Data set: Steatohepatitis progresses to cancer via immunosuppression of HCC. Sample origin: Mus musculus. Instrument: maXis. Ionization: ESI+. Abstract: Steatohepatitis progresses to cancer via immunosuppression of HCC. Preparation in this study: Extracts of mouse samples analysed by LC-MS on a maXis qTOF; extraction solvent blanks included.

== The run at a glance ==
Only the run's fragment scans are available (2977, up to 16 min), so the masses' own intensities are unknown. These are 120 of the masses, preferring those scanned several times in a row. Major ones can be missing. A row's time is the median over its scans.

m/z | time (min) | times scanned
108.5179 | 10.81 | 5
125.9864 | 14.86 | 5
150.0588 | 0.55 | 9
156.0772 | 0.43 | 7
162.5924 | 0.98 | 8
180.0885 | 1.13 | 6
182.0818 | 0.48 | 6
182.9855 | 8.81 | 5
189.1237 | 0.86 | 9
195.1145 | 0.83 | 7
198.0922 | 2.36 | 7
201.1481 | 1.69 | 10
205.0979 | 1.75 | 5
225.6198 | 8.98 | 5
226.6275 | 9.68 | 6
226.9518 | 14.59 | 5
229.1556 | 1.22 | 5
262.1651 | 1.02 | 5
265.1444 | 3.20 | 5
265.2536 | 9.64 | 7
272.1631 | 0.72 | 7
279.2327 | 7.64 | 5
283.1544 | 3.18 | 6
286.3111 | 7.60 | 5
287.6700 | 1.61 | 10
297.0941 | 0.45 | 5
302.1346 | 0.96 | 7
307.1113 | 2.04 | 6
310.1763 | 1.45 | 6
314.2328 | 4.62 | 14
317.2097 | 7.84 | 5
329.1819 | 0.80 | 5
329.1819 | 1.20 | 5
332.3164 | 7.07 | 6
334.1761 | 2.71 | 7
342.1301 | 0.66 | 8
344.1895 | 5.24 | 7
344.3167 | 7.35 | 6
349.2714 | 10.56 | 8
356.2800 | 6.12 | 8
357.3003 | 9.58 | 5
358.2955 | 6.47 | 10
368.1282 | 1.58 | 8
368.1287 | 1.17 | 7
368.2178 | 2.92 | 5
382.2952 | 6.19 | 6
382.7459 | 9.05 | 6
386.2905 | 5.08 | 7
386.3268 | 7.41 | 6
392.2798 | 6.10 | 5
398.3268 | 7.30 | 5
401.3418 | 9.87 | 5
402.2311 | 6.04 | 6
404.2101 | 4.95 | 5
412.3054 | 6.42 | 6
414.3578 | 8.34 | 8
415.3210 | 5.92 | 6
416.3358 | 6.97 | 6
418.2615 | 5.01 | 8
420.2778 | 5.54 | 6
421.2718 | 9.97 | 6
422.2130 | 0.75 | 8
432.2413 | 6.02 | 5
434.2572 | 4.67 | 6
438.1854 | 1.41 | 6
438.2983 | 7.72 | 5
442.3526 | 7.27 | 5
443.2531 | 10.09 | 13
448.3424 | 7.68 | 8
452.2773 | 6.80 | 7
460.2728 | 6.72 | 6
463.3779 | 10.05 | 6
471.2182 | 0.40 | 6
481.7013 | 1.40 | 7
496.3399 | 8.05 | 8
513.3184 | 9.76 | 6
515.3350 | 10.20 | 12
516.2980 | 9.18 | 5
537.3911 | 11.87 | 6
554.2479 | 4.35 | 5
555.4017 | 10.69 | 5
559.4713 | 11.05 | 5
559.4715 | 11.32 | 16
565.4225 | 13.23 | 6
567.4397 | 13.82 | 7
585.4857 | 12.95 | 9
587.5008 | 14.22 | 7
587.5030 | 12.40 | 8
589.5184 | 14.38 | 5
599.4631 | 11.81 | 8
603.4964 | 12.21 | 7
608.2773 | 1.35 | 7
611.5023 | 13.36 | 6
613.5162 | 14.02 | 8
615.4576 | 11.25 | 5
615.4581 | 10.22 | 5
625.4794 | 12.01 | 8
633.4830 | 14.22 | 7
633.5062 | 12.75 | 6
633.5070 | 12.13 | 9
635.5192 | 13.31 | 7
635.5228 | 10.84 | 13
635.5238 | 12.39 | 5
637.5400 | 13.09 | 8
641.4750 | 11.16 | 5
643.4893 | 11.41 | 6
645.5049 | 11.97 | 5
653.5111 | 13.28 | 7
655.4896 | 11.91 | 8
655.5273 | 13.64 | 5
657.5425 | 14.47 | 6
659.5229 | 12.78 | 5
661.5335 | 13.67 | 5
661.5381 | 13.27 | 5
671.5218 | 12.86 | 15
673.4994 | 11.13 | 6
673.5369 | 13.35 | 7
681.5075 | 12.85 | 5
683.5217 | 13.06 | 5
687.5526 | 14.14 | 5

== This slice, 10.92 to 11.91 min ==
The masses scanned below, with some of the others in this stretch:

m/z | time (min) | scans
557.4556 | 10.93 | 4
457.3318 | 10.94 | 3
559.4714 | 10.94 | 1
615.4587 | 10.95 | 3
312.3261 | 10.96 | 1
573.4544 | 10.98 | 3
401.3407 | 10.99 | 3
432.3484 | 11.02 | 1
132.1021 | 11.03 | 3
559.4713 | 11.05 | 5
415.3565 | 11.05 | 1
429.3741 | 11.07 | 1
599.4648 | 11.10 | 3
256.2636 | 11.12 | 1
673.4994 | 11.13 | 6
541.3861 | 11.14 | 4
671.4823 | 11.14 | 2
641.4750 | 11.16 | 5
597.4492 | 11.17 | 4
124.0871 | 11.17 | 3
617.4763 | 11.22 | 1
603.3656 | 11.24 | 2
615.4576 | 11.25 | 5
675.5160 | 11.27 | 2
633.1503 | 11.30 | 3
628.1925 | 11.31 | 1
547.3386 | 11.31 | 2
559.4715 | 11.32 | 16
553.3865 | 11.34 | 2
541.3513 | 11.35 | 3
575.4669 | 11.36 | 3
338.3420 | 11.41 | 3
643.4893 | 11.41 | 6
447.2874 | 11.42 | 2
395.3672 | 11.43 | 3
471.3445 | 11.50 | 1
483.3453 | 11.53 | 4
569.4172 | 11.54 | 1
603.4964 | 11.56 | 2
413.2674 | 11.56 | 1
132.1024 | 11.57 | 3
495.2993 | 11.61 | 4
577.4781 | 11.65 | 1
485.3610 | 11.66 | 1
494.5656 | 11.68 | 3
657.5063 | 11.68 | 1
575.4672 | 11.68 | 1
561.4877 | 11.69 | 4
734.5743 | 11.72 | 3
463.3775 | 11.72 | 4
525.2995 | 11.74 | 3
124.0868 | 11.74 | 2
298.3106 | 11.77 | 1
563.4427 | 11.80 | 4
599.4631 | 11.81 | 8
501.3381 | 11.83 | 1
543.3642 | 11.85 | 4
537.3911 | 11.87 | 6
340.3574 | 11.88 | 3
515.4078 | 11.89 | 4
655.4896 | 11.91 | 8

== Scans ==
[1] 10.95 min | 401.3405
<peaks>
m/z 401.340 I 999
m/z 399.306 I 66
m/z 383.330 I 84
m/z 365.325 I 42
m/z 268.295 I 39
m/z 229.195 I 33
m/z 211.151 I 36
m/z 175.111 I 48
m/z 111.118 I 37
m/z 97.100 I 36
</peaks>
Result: The ion is C27H45O2+.

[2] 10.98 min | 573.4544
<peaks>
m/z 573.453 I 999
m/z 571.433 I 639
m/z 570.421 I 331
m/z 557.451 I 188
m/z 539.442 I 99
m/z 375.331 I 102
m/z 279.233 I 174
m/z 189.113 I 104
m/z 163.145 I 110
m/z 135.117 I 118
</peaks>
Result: By mass alone: 135.117 C10H15+.

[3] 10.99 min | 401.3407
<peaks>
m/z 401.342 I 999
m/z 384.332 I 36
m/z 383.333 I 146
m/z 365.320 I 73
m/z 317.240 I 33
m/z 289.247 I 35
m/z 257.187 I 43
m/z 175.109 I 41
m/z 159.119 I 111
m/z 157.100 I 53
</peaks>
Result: The ion is C27H45O2+.

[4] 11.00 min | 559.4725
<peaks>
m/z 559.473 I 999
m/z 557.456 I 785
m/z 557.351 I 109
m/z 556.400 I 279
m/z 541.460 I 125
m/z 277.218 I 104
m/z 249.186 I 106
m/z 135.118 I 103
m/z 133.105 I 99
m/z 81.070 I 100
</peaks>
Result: The ion is C36H63O4+.

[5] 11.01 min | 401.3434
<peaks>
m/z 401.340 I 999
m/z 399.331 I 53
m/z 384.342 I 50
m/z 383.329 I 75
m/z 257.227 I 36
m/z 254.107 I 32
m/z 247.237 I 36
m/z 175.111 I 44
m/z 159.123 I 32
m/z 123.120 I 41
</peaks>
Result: Best ion formula, uncertain: C27H45O2+.

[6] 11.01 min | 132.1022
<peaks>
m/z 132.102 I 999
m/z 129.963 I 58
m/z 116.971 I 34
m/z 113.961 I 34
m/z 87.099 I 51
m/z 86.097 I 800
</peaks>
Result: [M+H]+ of C6H13NO2; a weak lead is Leucine, CC(C)CC(N)C(=O)O or something close to it. Class: Carboxylic acids and derivatives.
Fragment ions:
  m/z 132.102 C6H14NO2+ precursor
  m/z 86.097 C5H12N+ (CH2O2 lost)

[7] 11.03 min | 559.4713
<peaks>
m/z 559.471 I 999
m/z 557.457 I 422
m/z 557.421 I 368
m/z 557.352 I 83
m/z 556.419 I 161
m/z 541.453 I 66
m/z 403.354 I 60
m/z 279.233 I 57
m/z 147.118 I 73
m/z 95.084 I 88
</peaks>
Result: Best ion formula, uncertain: C36H63O4+.

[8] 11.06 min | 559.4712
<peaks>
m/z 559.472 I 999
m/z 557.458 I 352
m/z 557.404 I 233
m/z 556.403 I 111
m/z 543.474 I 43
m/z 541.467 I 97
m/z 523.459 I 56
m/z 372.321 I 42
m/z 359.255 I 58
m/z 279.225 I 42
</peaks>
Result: Best ion formula, uncertain: C36H63O4+.

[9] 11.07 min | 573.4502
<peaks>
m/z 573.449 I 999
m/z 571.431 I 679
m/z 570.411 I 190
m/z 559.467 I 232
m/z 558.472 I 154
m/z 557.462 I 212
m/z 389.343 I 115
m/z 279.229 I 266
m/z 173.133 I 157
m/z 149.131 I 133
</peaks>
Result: By mass alone: 173.133 C13H17+.

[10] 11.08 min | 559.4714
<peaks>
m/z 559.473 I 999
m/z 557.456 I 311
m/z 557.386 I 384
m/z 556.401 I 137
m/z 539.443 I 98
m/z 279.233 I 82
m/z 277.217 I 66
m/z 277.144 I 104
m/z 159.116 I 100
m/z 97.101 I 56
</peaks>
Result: Best ion formula, uncertain: C36H63O4+. This scan alone may not settle the call.

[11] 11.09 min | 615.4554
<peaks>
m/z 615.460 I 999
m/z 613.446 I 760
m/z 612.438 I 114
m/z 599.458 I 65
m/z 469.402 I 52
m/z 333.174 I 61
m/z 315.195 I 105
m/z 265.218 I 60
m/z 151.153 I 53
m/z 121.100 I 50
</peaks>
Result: Best ion formula, uncertain: C36H64NaO6+. This scan alone may not settle the call.

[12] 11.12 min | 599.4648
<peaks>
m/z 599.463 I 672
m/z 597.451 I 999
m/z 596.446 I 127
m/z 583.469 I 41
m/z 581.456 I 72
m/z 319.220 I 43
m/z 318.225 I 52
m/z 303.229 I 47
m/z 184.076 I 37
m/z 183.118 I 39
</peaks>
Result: Best ion formula, uncertain: C36H64NaO5+. This ion alone may not settle the call.

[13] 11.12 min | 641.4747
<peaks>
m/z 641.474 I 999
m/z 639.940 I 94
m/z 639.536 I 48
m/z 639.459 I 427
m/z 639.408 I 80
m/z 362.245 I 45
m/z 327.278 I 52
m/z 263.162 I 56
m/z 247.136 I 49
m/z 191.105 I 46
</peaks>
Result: Best ion formula, uncertain: C40H65O6+. This scan alone may not settle the call.

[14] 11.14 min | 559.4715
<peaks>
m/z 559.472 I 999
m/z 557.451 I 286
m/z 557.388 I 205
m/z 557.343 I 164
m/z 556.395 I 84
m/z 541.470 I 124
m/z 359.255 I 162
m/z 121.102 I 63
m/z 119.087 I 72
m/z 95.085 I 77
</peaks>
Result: Best ion formula, uncertain: C36H63O4+.

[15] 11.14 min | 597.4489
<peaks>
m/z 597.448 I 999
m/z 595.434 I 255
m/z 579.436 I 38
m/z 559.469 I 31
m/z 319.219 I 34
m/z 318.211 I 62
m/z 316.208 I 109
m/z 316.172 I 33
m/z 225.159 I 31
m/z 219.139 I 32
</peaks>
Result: Best ion formula, uncertain: C36H62NaO5+. This ion alone may not settle the call.

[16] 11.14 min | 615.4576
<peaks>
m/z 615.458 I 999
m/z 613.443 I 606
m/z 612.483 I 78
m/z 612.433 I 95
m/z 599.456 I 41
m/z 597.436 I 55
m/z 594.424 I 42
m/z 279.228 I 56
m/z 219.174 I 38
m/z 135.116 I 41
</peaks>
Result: Best ion formula, uncertain: C36H64NaO6+. This scan alone may not settle the call.

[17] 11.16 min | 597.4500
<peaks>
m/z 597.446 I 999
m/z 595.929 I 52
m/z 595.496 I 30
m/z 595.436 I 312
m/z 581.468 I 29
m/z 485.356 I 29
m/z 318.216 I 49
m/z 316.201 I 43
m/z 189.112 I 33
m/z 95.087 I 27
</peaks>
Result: Best ion formula, uncertain: C36H62NaO5+. This ion alone may not settle the call.

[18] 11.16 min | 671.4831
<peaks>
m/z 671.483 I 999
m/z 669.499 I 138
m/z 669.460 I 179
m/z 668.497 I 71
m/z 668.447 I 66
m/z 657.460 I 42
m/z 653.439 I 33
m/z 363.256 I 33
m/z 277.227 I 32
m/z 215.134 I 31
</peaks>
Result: No confident match or formula.

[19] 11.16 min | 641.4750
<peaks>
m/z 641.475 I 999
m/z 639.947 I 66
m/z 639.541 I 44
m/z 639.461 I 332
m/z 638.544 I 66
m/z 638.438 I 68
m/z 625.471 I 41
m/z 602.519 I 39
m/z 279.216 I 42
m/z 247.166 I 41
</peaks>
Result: Best ion formula, uncertain: C40H65O6+. This scan alone may not settle the call.

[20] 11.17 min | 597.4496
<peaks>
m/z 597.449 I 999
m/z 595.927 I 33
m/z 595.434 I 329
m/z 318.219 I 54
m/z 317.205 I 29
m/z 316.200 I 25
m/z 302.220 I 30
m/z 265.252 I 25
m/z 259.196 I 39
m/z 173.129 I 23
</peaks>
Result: Best ion formula, uncertain: C36H62NaO5+. This ion alone may not settle the call.

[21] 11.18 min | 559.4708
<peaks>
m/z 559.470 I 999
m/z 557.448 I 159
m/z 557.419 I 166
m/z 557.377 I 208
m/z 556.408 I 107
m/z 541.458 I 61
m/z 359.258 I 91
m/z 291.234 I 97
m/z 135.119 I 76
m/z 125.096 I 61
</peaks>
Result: Best ion formula, uncertain: C36H63O4+.

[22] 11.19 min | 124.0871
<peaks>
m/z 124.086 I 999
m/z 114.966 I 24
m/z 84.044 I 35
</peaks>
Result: The ion is C6H10N3+. This scan alone may not settle the call.

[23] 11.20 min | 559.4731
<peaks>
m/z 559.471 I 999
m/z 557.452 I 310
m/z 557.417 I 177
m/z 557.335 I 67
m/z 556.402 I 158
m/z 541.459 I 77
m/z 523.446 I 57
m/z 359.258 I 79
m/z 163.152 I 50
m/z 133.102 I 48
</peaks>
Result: Best ion formula, uncertain: C36H63O4+.

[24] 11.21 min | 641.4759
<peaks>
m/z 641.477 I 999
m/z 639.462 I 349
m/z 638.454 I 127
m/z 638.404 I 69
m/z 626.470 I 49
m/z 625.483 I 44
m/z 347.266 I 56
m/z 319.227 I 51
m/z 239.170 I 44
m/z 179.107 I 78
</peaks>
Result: Best ion formula, uncertain: C40H65O6+. This scan alone may not settle the call.

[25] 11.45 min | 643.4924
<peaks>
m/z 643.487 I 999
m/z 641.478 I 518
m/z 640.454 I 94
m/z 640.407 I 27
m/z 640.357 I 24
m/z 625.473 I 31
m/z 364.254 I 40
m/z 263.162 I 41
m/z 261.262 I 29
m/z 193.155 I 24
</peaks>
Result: Best ion formula, uncertain: C38H68NaO6+. This scan alone may not settle the call.

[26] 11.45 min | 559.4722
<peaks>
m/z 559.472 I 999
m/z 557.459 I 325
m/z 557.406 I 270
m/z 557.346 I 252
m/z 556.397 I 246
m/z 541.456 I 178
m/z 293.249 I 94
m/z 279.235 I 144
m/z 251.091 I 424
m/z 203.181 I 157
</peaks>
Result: Best ion formula, uncertain: C36H63O4+. This scan alone may not settle the call.

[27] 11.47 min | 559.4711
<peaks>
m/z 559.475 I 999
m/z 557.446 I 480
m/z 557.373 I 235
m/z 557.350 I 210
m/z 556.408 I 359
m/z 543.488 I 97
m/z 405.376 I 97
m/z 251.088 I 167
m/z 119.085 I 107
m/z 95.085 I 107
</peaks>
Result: Best ion formula, uncertain: C36H63O4+. This scan alone may not settle the call.

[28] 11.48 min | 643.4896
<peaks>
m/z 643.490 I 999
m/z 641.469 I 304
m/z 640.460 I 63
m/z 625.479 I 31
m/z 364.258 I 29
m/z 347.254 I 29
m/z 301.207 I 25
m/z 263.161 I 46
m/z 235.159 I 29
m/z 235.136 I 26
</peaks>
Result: Best ion formula, uncertain: C38H68NaO6+. This scan alone may not settle the call.

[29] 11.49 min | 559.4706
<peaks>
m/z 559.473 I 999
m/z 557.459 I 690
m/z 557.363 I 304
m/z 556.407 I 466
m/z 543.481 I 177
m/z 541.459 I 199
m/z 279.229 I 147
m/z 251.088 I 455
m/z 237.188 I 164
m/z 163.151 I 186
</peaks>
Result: Best ion formula, uncertain: C36H63O4+.

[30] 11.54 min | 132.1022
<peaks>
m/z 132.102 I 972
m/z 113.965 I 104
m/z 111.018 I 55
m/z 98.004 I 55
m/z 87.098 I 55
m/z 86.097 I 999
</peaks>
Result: [M+H]+ of C6H13NO2; a weak lead is Leucine, CC(C)CC(N)C(=O)O or something close to it. Class: Carboxylic acids and derivatives.
Fragment ions:
  m/z 132.102 C6H14NO2+ precursor
  m/z 86.097 C5H12N+ (CH2O2 lost)

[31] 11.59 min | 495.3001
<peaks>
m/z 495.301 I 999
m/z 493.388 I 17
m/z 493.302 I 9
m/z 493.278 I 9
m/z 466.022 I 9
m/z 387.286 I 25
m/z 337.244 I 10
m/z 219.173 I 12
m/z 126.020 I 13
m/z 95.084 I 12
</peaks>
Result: The ion is C29H45NaO3P+. This ion alone may not settle the call.

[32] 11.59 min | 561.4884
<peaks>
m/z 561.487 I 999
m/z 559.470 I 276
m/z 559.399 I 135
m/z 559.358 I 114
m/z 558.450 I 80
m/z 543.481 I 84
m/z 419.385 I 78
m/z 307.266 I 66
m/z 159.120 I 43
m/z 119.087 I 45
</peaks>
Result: Best ion formula, uncertain: C36H65O4+.

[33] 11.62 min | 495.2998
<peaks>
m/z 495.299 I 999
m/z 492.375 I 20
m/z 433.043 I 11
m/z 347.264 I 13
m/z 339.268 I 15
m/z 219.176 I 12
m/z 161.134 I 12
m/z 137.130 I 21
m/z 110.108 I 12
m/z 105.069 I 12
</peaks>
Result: The ion is C29H45NaO3P+. This ion alone may not settle the call.

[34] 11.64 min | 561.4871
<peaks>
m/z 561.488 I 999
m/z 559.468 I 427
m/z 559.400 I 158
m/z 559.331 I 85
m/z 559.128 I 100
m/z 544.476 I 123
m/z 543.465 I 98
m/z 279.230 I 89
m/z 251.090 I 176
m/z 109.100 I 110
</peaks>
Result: Best ion formula, uncertain: C36H65O4+. This scan alone may not settle the call.

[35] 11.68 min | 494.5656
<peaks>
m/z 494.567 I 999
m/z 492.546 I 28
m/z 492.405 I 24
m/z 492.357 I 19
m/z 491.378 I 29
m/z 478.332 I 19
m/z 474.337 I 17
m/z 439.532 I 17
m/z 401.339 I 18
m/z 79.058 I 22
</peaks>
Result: Best ion formula, uncertain: C34H72N+.

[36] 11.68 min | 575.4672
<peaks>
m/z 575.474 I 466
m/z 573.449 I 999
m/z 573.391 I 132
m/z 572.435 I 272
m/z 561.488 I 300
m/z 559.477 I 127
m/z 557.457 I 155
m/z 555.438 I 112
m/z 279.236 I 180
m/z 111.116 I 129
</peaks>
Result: Best ion formula, uncertain: C36H63O5+.

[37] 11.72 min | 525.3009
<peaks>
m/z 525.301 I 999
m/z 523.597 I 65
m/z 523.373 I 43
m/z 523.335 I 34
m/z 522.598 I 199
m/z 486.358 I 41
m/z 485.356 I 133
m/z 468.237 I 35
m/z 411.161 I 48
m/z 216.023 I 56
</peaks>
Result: Not annotated.

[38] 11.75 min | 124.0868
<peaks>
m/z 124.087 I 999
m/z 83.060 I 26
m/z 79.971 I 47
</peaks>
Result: The ion is C6H10N3+. This scan alone may not settle the call.

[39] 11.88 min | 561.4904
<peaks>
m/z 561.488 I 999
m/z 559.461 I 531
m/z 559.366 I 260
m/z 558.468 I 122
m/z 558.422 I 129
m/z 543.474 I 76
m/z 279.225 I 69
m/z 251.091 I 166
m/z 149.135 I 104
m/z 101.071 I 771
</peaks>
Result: Best ion formula, uncertain: C36H65O4+. This scan alone may not settle the call. Some main peaks are unassigned, so the spectrum may be mixed.

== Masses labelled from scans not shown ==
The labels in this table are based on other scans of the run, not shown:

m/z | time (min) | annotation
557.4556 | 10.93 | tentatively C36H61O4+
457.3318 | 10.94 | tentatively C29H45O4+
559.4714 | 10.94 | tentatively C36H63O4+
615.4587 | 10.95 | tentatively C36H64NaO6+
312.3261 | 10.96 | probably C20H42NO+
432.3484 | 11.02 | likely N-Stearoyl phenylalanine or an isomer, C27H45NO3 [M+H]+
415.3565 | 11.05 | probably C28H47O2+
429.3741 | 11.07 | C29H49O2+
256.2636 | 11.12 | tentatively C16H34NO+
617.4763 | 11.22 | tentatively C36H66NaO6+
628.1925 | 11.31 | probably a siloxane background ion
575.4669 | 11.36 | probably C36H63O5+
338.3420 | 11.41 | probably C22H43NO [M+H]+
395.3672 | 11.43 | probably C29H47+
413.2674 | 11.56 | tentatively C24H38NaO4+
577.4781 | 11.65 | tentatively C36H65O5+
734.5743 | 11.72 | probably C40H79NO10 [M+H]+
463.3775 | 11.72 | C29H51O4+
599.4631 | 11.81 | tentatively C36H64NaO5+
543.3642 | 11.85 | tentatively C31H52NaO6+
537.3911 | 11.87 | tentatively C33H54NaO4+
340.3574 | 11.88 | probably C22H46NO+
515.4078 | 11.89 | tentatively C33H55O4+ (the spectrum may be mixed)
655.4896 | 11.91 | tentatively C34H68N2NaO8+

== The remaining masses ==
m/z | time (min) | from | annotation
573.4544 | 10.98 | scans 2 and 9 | not assigned
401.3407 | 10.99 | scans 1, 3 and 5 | probably C27H45O2+
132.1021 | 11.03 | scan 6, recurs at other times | tentatively Leucine or an isomer, C6H13NO2 [M+H]+ (perhaps background, or a peak's tail)
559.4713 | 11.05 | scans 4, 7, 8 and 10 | probably C36H63O4+
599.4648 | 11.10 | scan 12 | tentatively C36H64NaO5+
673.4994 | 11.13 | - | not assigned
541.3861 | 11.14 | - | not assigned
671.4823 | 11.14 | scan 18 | not assigned
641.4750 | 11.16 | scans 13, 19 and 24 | tentatively C40H65O6+
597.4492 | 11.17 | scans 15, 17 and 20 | tentatively C36H62NaO5+
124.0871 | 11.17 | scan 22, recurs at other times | probably C6H10N3+ (perhaps background, or a peak's tail)
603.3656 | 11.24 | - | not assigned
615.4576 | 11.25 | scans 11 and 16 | tentatively C36H64NaO6+
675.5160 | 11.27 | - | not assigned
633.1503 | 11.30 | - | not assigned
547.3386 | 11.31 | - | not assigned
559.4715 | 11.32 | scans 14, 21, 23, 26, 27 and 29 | tentatively C36H63O4+
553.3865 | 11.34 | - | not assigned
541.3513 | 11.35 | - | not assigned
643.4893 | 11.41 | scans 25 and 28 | tentatively C38H68NaO6+
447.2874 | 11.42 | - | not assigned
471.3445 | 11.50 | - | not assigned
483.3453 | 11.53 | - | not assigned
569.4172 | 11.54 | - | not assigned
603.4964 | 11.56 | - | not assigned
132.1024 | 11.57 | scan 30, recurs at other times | tentatively Leucine or an isomer, C6H13NO2 [M+H]+ (perhaps background, or a peak's tail)
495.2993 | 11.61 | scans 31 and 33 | probably C29H45NaO3P+
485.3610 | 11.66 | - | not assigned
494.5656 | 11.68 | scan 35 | tentatively C34H72N+
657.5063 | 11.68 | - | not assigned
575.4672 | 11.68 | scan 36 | tentatively C36H63O5+
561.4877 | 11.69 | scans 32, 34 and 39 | tentatively C36H65O4+
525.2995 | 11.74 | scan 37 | not assigned
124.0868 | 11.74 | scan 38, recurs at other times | probably C6H10N3+ (perhaps background, or a peak's tail)
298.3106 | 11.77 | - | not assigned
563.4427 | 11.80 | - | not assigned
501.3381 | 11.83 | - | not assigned